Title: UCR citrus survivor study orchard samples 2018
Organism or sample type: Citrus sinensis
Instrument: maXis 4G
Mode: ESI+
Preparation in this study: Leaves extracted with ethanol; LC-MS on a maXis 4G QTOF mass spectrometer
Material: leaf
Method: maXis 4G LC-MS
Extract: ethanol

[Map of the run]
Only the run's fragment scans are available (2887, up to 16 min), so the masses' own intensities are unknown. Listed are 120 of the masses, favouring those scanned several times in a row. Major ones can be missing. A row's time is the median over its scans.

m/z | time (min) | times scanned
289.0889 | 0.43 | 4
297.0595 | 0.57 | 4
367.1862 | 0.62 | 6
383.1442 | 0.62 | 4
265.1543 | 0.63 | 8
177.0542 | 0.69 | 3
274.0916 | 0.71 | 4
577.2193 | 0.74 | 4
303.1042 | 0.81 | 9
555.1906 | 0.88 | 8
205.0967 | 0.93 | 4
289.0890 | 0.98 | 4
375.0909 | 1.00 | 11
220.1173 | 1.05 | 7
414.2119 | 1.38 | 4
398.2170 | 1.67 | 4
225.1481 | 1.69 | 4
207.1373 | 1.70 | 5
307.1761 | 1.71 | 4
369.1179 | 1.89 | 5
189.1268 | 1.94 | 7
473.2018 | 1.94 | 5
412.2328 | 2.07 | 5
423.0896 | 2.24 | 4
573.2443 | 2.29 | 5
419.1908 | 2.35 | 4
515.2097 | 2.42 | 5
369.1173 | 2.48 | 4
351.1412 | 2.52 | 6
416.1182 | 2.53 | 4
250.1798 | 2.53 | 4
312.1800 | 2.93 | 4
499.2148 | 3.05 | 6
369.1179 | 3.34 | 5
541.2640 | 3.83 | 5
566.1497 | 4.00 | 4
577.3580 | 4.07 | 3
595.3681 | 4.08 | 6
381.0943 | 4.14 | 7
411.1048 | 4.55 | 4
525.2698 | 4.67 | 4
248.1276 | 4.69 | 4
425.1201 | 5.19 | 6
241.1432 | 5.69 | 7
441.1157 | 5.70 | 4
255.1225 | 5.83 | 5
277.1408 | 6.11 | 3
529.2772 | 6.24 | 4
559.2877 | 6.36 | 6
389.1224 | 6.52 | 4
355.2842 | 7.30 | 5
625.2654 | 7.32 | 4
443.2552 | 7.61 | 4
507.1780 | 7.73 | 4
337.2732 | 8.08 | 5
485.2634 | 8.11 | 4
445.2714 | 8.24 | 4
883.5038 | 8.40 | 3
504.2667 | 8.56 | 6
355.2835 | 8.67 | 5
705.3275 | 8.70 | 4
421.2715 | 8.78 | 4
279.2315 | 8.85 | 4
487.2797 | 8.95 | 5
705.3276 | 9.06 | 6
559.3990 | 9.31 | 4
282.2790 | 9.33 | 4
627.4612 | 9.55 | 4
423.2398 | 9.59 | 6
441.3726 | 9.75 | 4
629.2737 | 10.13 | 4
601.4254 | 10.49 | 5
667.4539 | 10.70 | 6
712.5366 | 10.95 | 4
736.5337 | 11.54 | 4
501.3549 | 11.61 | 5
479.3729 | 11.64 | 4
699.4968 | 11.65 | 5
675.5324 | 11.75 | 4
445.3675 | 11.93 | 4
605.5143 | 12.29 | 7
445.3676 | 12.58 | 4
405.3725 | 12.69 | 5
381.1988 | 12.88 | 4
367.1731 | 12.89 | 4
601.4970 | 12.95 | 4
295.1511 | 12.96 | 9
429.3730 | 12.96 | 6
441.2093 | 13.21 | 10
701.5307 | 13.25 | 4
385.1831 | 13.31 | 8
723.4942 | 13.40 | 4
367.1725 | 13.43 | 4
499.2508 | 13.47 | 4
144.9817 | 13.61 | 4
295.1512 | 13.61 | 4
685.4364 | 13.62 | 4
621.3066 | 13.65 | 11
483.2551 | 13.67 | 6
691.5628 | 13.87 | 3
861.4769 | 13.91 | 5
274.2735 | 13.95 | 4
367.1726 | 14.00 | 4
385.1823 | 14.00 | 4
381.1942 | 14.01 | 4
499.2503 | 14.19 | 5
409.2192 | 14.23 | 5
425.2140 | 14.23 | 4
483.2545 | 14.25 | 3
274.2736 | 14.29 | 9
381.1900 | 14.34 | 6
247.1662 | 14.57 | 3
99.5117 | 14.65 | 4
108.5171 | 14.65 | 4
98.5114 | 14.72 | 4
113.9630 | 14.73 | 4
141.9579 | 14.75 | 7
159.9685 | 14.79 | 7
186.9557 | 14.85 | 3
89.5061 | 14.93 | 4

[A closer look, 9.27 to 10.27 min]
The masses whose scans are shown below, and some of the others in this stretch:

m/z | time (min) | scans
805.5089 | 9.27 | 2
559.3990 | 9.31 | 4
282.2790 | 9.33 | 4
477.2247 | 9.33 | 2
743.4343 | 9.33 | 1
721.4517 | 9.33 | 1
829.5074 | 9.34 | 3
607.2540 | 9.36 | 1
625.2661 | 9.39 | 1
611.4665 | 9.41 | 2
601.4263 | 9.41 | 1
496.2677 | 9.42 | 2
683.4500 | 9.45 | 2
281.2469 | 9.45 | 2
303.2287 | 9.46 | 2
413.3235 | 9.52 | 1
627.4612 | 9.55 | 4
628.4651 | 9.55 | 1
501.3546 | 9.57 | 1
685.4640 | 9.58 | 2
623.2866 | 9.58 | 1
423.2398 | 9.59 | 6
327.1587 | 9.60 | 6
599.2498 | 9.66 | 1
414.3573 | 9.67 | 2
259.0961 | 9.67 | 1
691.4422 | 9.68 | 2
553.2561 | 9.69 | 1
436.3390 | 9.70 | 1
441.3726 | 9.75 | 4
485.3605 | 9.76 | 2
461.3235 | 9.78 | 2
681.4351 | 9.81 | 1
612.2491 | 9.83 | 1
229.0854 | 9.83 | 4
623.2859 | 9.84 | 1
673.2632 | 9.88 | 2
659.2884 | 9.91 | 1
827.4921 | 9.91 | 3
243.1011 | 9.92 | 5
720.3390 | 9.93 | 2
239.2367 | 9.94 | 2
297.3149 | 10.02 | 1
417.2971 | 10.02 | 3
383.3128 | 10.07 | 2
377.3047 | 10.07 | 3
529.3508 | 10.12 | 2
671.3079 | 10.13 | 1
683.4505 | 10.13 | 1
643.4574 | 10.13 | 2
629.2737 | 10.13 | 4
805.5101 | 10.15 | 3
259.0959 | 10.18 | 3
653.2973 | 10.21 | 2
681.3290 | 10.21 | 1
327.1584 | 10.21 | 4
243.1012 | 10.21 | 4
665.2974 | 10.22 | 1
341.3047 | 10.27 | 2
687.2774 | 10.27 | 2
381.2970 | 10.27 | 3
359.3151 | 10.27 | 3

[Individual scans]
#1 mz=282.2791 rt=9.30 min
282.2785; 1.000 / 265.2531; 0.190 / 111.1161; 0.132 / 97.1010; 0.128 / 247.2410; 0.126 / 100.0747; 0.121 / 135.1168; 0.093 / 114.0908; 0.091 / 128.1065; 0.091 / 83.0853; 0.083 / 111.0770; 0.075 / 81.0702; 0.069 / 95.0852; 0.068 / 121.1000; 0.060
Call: Ion formula C18H36NO+; adduct and structure open.
Fragment ions:
  81.0702: C6H9+
  83.0853: C6H11+
  95.0852: C7H11+
  97.1010: C7H13+
  100.0747: C5H10NO+
  111.1161: C8H15+
  114.0908: C6H12NO+
  121.1000: C9H13+
  128.1065: C7H14NO+
  135.1168: C10H15+
  247.2410: C18H31+ (loss of H2O + NH3)
  282.2785: C18H36NO+ precursor

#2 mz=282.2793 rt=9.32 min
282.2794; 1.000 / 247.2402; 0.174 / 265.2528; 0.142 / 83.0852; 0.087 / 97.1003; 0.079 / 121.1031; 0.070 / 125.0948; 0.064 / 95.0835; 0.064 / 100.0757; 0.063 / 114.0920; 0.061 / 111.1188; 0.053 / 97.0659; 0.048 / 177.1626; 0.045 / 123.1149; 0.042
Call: Tentatively the lipid FA 18:1 amide (C18H35NO, [M+H]+).
Fragment ions:
  83.0852: C6H11+
  97.1003: C7H13+
  100.0757: C5H10NO+
  125.0948: C8H13O+
  247.2402: C18H31+ (loss of H2O + NH3)
  265.2528: C18H33O+ (loss of NH3)
  282.2794: C18H36NO+ precursor

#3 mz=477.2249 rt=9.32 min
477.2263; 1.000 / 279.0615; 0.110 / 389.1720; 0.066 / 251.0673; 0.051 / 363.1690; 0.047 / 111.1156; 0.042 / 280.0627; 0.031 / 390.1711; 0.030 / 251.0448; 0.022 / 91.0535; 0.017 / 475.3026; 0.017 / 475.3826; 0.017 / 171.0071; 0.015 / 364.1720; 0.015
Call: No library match. No formula scored well. Low-mass fragments fit 111.1156 C8H15+, 91.0535 C7H7+. Often a marker: 91.0535 (benzyl or tropylium); isomers are possible.

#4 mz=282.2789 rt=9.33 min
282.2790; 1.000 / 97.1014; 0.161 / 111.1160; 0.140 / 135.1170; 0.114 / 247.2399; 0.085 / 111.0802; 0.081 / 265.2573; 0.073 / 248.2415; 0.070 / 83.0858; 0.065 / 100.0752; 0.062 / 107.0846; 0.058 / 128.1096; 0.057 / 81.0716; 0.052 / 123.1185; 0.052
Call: Tentatively the lipid FA 18:1 amide (C18H35NO, [M+H]+).
Fragment ions:
  83.0858: C6H11+
  97.1014: C7H13+
  100.0752: C5H10NO+
  107.0846: C8H11+
  111.0802: C7H11O+
  111.1160: C8H15+
  135.1170: C10H15+
  247.2399: C18H31+ (loss of H2O + NH3)
  282.2790: C18H36NO+ precursor

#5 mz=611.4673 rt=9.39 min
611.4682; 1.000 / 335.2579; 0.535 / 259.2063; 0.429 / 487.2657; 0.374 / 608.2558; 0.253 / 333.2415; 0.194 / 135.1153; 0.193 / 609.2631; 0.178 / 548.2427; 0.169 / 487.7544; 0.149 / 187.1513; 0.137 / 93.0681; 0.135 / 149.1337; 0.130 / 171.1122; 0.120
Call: Tentative composition C39H63O5+.

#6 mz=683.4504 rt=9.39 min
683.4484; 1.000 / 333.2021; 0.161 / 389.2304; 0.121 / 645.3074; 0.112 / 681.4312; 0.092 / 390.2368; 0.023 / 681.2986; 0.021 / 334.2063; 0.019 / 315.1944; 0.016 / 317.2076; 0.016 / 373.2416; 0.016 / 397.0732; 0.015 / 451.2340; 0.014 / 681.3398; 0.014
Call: Tentative composition C39H64NaO8+. This scan alone may not settle the call.
Fragment ions:
  315.1944: C20H27O3+
  389.2304: C23H33O5+
  683.4484: C39H64NaO8+ precursor

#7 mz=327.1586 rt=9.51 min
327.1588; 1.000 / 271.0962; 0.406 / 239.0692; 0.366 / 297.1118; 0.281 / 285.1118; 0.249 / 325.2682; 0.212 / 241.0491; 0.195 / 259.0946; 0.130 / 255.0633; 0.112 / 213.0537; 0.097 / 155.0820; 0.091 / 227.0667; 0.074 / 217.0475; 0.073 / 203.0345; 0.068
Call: C20H23O4+; most likely C20H22O4 as [M+H]+. No structure assigned.
Fragment ions:
  213.0537: C13H9O3+
  217.0475: C12H9O4+
  239.0692: C15H11O3+ (loss of C5H12O)
  241.0491: C14H9O4+ (loss of C6H14)
  255.0633: C15H11O4+ (loss of C5H12)
  259.0946: C15H15O4+ (loss of C5H8)
  271.0962: C16H15O4+ (loss of C4H8)
  285.1118: C17H17O4+ (loss of C3H6)
  297.1118: C18H17O4+ (loss of C2H6)
  327.1588: C20H23O4+ precursor
Ranked candidates for C20H22O4 [M+H]+:
  Dentatin, C=CC(C)(C)c1c2c(c(OC)c3ccc(=O)oc13)C=CC(C)(C)O2: 29%
  C=CC(C)(C)c1c(OC)c2c(c3ccc(=O)oc13)OC(C)(C)C=C2: 17%
  not listed: 54%

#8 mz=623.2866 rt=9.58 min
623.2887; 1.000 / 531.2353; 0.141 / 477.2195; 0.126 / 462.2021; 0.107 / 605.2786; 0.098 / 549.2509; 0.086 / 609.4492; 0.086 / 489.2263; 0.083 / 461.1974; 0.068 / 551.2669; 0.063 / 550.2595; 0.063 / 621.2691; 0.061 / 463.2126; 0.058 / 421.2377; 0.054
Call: C34H36FN8O3+ fits the precursor's mass; [M+H]+ of C34H35FN8O3. Structure not assigned.
Fragment ions:
  550.2595: C33H33FN5O2+ (loss of CH3N3O)
  605.2786: C34H34FN8O2+ (loss of H2O)
  623.2887: C34H36FN8O3+ precursor

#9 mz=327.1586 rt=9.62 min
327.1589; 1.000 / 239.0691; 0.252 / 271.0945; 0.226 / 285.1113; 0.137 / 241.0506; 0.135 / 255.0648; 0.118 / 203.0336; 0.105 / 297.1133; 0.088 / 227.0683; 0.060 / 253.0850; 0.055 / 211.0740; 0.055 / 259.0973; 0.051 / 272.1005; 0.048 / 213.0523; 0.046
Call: C20H23O4+; most likely C20H22O4 as [M+H]+. No structure assigned.
Fragment ions:
  203.0336: C11H7O4+
  211.0740: C14H11O2+
  213.0523: C13H9O3+
  227.0683: C14H11O3+
  239.0691: C15H11O3+ (loss of C5H12O)
  253.0850: C16H13O3+ (loss of C4H10O)
  255.0648: C15H11O4+ (loss of C5H12)
  271.0945: C16H15O4+ (loss of C4H8)
  285.1113: C17H17O4+ (loss of C3H6)
  327.1589: C20H23O4+ precursor
Ranked candidates for C20H22O4 [M+H]+:
  Dentatin, C=CC(C)(C)c1c2c(c(OC)c3ccc(=O)oc13)C=CC(C)(C)O2: 29%
  C=CC(C)(C)c1c(OC)c2c(c3ccc(=O)oc13)OC(C)(C)C=C2: 17%
  not listed: 54%

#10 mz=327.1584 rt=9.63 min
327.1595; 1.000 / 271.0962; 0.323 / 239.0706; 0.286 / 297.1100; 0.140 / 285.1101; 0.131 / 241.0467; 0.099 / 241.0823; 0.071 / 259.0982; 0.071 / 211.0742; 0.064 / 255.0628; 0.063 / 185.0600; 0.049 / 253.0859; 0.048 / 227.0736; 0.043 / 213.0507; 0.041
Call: C20H23O4+; most likely C20H22O4 as [M+H]+. No structure assigned.
Fragment ions:
  211.0742: C14H11O2+
  239.0706: C15H11O3+ (loss of C5H12O)
  241.0467: C14H9O4+ (loss of C6H14)
  253.0859: C16H13O3+ (loss of C4H10O)
  255.0628: C15H11O4+ (loss of C5H12)
  271.0962: C16H15O4+ (loss of C4H8)
  285.1101: C17H17O4+ (loss of C3H6)
  297.1100: C18H17O4+ (loss of C2H6)
  327.1595: C20H23O4+ precursor
Ranked candidates for C20H22O4 [M+H]+:
  Dentatin, C=CC(C)(C)c1c2c(c(OC)c3ccc(=O)oc13)C=CC(C)(C)O2: 29%
  C=CC(C)(C)c1c(OC)c2c(c3ccc(=O)oc13)OC(C)(C)C=C2: 17%
  not listed: 54%

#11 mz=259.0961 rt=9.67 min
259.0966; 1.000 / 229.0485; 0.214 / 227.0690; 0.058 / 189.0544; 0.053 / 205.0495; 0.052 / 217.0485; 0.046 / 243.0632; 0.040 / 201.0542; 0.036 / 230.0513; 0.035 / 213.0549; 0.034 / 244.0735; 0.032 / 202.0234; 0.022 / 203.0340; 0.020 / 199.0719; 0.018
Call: Ion formula C15H15O4+; adduct and structure open.
Fragment ions:
  189.0544: C11H9O3+ (loss of C4H6O)
  201.0542: C12H9O3+ (loss of C3H6O)
  203.0340: C11H7O4+ (loss of C4H8)
  205.0495: C11H9O4+ (loss of C4H6)
  213.0549: C13H9O3+ (loss of C2H6O)
  217.0485: C12H9O4+ (loss of C3H6)
  227.0690: C14H11O3+ (loss of CH4O)
  229.0485: C13H9O4+ (loss of C2H6)
  243.0632: C14H11O4+ (loss of CH4)
  259.0966: C15H15O4+ precursor

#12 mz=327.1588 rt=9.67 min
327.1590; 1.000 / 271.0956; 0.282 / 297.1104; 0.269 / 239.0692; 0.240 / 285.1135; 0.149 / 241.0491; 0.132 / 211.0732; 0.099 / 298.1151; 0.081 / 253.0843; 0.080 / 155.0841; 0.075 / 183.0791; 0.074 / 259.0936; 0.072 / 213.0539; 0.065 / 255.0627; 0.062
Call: Ion formula C20H23O4+; adduct and structure open.
Fragment ions:
  155.0841: C12H11+
  183.0791: C13H11O+
  211.0732: C14H11O2+
  213.0539: C13H9O3+
  239.0692: C15H11O3+ (loss of C5H12O)
  241.0491: C14H9O4+ (loss of C6H14)
  253.0843: C16H13O3+ (loss of C4H10O)
  255.0627: C15H11O4+ (loss of C5H12)
  259.0936: C15H15O4+ (loss of C5H8)
  271.0956: C16H15O4+ (loss of C4H8)
  297.1104: C18H17O4+ (loss of C2H6)
  327.1590: C20H23O4+ precursor

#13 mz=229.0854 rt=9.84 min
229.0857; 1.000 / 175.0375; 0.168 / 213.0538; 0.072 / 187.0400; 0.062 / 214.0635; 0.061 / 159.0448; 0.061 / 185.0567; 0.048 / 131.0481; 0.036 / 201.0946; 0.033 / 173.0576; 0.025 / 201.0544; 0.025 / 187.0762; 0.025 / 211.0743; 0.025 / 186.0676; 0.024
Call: C14H13O3+; most likely C14H12O3 as [M+H]+. No structure assigned.
Fragment ions:
  131.0481: C9H7O+ (loss of C5H6O2)
  175.0375: C10H7O3+ (loss of C4H6)
  186.0676: C12H10O2+•
  201.0544: C12H9O3+ (loss of C2H4)
  211.0743: C14H11O2+ (loss of H2O)
  213.0538: C13H9O3+ (loss of CH4)
  229.0857: C14H13O3+ precursor
Ranked candidates for C14H12O3 [M+H]+:
  Seselin, CC1(C)C=Cc2c(ccc3ccc(=O)oc23)O1: 19%
  Xanthyletin, CC1(C)C=Cc2cc3ccc(=O)oc3cc2O1: 11%
  not listed: 70%

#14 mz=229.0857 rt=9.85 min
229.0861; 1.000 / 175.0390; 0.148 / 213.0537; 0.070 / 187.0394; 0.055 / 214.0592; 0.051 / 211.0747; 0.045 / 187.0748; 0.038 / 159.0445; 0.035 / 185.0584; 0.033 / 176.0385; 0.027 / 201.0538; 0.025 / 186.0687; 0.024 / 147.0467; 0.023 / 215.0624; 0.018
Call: C14H13O3+; most likely C14H12O3 as [M+H]+. No structure assigned.
Fragment ions:
  175.0390: C10H7O3+ (loss of C4H6)
  185.0584: C12H9O2+ (loss of C2H4O)
  187.0748: C12H11O2+ (loss of C2H2O)
  201.0538: C12H9O3+ (loss of C2H4)
  211.0747: C14H11O2+ (loss of H2O)
  213.0537: C13H9O3+ (loss of CH4)
  229.0861: C14H13O3+ precursor
Ranked candidates for C14H12O3 [M+H]+:
  Seselin, CC1(C)C=Cc2c(ccc3ccc(=O)oc23)O1: 19%
  Xanthyletin, CC1(C)C=Cc2cc3ccc(=O)oc3cc2O1: 11%
  not listed: 70%

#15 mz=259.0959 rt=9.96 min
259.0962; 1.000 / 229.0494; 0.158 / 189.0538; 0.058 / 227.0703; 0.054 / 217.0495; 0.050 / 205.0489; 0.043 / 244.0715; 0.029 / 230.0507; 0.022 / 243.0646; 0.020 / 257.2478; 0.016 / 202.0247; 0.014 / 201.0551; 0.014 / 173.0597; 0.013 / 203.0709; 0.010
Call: Ion formula C15H15O4+; adduct and structure open. Class: Coumarins and derivatives.
Fragment ions:
  173.0597: C11H9O2+ (loss of C4H6O2)
  189.0538: C11H9O3+ (loss of C4H6O)
  205.0489: C11H9O4+ (loss of C4H6)
  217.0495: C12H9O4+ (loss of C3H6)
  227.0703: C14H11O3+ (loss of CH4O)
  229.0494: C13H9O4+ (loss of C2H6)
  243.0646: C14H11O4+ (loss of CH4)
  244.0715: C14H12O4+•
  259.0962: C15H15O4+ precursor

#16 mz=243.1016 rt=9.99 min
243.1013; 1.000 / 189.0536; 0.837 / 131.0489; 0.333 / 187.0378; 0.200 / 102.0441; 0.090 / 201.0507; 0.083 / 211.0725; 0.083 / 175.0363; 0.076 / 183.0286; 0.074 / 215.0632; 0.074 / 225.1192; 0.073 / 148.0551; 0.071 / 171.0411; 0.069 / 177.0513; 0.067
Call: Ion formula C15H15O3+; adduct and structure open.
Fragment ions:
  131.0489: C9H7O+
  187.0378: C11H7O3+ (loss of C4H8)
  189.0536: C11H9O3+ (loss of C4H6)
  243.1013: C15H15O3+ precursor
Ranked candidates for C15H16O4 [M+H-H2O]+:
  Auraptenol, C=C(C)C(O)Cc1c(OC)ccc2ccc(=O)oc12: 21%
  Micromarin F, COc1ccc2ccc(=O)oc2c1CC=C(C)CO: 5%
  not listed: 74%

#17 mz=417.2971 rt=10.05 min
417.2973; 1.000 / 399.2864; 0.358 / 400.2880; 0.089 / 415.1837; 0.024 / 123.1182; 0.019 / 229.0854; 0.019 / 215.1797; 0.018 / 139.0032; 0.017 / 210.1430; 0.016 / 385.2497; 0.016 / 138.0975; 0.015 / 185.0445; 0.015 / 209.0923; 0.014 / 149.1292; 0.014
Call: Ion formula C24H42NaO4+; adduct and structure open.
Fragment ions:
  215.1797: C16H23+
  399.2864: C24H40NaO3+ (loss of H2O)
  417.2973: C24H42NaO4+ precursor

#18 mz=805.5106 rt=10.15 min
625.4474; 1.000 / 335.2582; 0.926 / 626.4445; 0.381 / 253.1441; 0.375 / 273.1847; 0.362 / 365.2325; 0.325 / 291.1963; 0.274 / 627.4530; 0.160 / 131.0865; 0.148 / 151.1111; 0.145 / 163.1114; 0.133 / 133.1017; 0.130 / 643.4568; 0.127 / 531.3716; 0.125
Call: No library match. No formula scored well. Mass differences fit C6H10O5 to 643.4568, C6H12O6 to 625.4474. Low-mass fragments fit 163.1114 C11H15O+.

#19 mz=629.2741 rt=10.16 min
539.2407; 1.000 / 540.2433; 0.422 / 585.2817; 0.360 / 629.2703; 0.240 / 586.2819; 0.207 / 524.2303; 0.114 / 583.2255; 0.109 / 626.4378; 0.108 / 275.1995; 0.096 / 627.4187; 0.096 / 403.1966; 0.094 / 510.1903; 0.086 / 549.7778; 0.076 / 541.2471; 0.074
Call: Tentative composition C36H38N4NaO5+. This scan alone may not settle the call.
Fragment ions:
  275.1995: C18H27O2+
  583.2255: C34H32N4NaO4+ (loss of C2H6O)
  585.2817: C35H38N4NaO3+ (loss of CO2)
  629.2703: C36H38N4NaO5+ precursor

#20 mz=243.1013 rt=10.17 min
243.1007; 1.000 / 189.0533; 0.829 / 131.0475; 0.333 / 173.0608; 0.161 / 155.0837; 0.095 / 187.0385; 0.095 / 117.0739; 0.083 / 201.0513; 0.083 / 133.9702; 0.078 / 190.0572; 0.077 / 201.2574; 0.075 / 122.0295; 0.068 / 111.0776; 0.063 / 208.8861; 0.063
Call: C15H15O3+; most likely C15H14O3 as [M+H]+. No structure assigned.
Fragment ions:
  131.0475: C9H7O+
  155.0837: C12H11+ (loss of C3H4O3)
  187.0385: C11H7O3+ (loss of C4H8)
  189.0533: C11H9O3+ (loss of C4H6)
  243.1007: C15H15O3+ precursor
Ranked candidates for C15H16O4 [M+H-H2O]+:
  Auraptenol, C=C(C)C(O)Cc1c(OC)ccc2ccc(=O)oc12: 5%
  Micromarin F, COc1ccc2ccc(=O)oc2c1CC=C(C)CO: 5%
  not listed: 90%

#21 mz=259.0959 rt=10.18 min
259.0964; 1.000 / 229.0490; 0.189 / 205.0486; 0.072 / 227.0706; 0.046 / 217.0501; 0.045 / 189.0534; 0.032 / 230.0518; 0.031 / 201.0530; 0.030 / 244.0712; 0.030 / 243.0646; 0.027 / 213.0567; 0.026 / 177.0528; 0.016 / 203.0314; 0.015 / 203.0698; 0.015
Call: Ion formula C15H15O4+; adduct and structure open.
Fragment ions:
  177.0528: C10H9O3+ (loss of C5H6O)
  189.0534: C11H9O3+ (loss of C4H6O)
  201.0530: C12H9O3+ (loss of C3H6O)
  203.0698: C12H11O3+ (loss of C3H4O)
  205.0486: C11H9O4+ (loss of C4H6)
  227.0706: C14H11O3+ (loss of CH4O)
  229.0490: C13H9O4+ (loss of C2H6)
  243.0646: C14H11O4+ (loss of CH4)
  244.0712: C14H12O4+•
  259.0964: C15H15O4+ precursor

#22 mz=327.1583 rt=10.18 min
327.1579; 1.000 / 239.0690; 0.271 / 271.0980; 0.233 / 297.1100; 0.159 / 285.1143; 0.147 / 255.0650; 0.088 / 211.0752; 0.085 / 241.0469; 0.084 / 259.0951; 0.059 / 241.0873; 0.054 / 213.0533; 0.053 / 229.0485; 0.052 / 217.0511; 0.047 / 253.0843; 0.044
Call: C20H23O4+; most likely C20H22O4 as [M+H]+. No structure assigned.
Fragment ions:
  211.0752: C14H11O2+
  213.0533: C13H9O3+
  229.0485: C13H9O4+ (loss of C7H14)
  239.0690: C15H11O3+ (loss of C5H12O)
  241.0469: C14H9O4+ (loss of C6H14)
  253.0843: C16H13O3+ (loss of C4H10O)
  255.0650: C15H11O4+ (loss of C5H12)
  259.0951: C15H15O4+ (loss of C5H8)
  297.1100: C18H17O4+ (loss of C2H6)
  327.1579: C20H23O4+ precursor
Ranked candidates for C20H22O4 [M+H]+:
  Dentatin, C=CC(C)(C)c1c2c(c(OC)c3ccc(=O)oc13)C=CC(C)(C)O2: 29%
  C=CC(C)(C)c1c(OC)c2c(c3ccc(=O)oc13)OC(C)(C)C=C2: 17%
  not listed: 54%

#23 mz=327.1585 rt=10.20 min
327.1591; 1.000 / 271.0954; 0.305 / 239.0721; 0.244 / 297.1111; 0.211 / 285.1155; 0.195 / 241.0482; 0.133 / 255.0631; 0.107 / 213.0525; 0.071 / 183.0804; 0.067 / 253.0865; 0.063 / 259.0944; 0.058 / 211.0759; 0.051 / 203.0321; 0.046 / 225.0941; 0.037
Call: C20H23O4+; most likely C20H22O4 as [M+H]+. No structure assigned.
Fragment ions:
  183.0804: C13H11O+
  203.0321: C11H7O4+
  213.0525: C13H9O3+
  241.0482: C14H9O4+ (loss of C6H14)
  255.0631: C15H11O4+ (loss of C5H12)
  259.0944: C15H15O4+ (loss of C5H8)
  271.0954: C16H15O4+ (loss of C4H8)
  297.1111: C18H17O4+ (loss of C2H6)
  327.1591: C20H23O4+ precursor
Ranked candidates for C20H22O4 [M+H]+:
  Dentatin, C=CC(C)(C)c1c2c(c(OC)c3ccc(=O)oc13)C=CC(C)(C)O2: 29%
  C=CC(C)(C)c1c(OC)c2c(c3ccc(=O)oc13)OC(C)(C)C=C2: 17%
  not listed: 54%

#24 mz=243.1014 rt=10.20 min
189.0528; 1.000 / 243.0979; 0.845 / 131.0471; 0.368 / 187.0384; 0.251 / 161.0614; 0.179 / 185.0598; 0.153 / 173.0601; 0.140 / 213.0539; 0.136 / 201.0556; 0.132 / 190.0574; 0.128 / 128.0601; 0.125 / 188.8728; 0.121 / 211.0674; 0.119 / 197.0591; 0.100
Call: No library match. No formula scored well. Mass differences fit C4H8 to 187.0384.

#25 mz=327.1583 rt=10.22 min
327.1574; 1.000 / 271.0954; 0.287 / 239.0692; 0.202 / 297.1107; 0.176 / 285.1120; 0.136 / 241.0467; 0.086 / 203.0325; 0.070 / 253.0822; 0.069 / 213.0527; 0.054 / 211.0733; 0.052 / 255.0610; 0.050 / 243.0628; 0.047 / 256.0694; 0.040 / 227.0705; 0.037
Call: C20H23O4+; most likely C20H22O4 as [M+H]+. No structure assigned.
Fragment ions:
  203.0325: C11H7O4+
  211.0733: C14H11O2+
  213.0527: C13H9O3+
  227.0705: C14H11O3+
  239.0692: C15H11O3+ (loss of C5H12O)
  241.0467: C14H9O4+ (loss of C6H14)
  243.0628: C14H11O4+ (loss of C6H12)
  271.0954: C16H15O4+ (loss of C4H8)
  285.1120: C17H17O4+ (loss of C3H6)
  297.1107: C18H17O4+ (loss of C2H6)
  327.1574: C20H23O4+ precursor
Ranked candidates for C20H22O4 [M+H]+:
  Dentatin, C=CC(C)(C)c1c2c(c(OC)c3ccc(=O)oc13)C=CC(C)(C)O2: 29%
  C=CC(C)(C)c1c(OC)c2c(c3ccc(=O)oc13)OC(C)(C)C=C2: 17%
  not listed: 54%

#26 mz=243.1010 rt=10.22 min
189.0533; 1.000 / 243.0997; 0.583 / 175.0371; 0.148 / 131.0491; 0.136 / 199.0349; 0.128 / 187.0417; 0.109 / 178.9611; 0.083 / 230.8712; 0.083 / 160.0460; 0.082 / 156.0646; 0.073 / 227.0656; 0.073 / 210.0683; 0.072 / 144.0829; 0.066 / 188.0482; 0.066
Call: C15H15O3+; most likely C15H14O3 as [M+H]+. No structure assigned.
Fragment ions:
  131.0491: C9H7O+
  175.0371: C10H7O3+ (loss of C5H8)
  189.0533: C11H9O3+ (loss of C4H6)
  243.0997: C15H15O3+ precursor
Ranked candidates for C15H16O4 [M+H-H2O]+:
  Auraptenol, C=C(C)C(O)Cc1c(OC)ccc2ccc(=O)oc12: 14%
  not listed: 86%

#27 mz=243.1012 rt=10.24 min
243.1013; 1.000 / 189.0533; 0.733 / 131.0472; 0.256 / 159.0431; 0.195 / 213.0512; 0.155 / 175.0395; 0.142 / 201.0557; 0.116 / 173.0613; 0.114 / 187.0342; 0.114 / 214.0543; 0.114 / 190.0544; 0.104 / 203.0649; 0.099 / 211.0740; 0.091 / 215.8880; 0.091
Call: Ion formula C15H15O3+; adduct and structure open. This scan alone may not settle the call.

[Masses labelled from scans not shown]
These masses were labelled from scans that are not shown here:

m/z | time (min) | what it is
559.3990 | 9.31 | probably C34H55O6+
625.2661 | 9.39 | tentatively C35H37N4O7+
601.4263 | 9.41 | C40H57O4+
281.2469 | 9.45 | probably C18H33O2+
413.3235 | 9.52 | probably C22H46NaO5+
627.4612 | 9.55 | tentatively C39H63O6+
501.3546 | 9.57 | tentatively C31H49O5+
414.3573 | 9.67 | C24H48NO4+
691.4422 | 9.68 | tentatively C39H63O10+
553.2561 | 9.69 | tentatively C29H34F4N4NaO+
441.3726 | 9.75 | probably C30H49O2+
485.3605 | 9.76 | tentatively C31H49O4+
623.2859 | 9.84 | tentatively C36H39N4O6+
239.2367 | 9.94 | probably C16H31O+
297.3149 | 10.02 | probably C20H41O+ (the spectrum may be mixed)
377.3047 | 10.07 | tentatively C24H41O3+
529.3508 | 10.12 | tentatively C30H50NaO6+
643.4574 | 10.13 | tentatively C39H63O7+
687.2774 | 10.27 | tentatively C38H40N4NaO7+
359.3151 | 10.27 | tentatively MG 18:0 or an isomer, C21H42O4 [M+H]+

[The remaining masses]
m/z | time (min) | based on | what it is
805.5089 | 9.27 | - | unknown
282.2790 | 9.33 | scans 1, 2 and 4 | tentatively FA 18:1 amide, C18H35NO [M+H]+, usually a lab contaminant
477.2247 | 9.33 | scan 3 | unknown
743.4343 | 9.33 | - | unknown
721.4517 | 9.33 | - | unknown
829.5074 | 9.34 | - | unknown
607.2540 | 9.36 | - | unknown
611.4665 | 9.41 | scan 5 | tentatively C39H63O5+
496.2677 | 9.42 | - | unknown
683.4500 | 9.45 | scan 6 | tentatively C39H64NaO8+
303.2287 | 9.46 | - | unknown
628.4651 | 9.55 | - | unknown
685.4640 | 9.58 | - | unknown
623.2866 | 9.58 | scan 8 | probably C34H35FN8O3 [M+H]+
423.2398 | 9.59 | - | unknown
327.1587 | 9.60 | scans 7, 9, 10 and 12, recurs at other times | probably C20H22O4 [M+H]+ (perhaps background, or a peak's tail)
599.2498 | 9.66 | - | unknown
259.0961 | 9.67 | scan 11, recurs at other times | C15H15O4+ (perhaps background, or a peak's tail)
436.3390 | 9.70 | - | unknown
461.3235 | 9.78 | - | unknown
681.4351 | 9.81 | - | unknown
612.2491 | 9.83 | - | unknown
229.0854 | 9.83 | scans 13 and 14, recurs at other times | probably C14H12O3 [M+H]+ (perhaps background, or a peak's tail)
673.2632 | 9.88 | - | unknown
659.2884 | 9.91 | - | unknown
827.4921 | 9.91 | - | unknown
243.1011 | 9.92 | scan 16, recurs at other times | C15H15O3+ (perhaps background, or a peak's tail)
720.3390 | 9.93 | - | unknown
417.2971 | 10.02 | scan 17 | C24H42NaO4+
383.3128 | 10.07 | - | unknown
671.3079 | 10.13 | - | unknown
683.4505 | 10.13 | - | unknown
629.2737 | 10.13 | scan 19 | tentatively C36H38N4NaO5+
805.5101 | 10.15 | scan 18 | unknown
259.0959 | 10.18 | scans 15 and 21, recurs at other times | C15H15O4+ (perhaps background, or a peak's tail)
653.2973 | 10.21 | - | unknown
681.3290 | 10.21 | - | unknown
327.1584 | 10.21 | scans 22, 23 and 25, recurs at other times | probably C20H22O4 [M+H]+ (perhaps background, or a peak's tail)
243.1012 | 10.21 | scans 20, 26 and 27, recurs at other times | probably C15H14O3 [M+H]+ (perhaps background, or a peak's tail)
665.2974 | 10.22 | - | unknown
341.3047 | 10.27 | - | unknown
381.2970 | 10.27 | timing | probably [M+Na]+ of the molecule that gives 359.3151 (tentatively MG 18:0 or an isomer)

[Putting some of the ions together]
- At 10.27 min, 2 masses probably come from one molecule, tentatively MG 18:0 or an isomer (C21H42O4): 359.3151 [M+H]+ and 381.2970 [M+Na]+.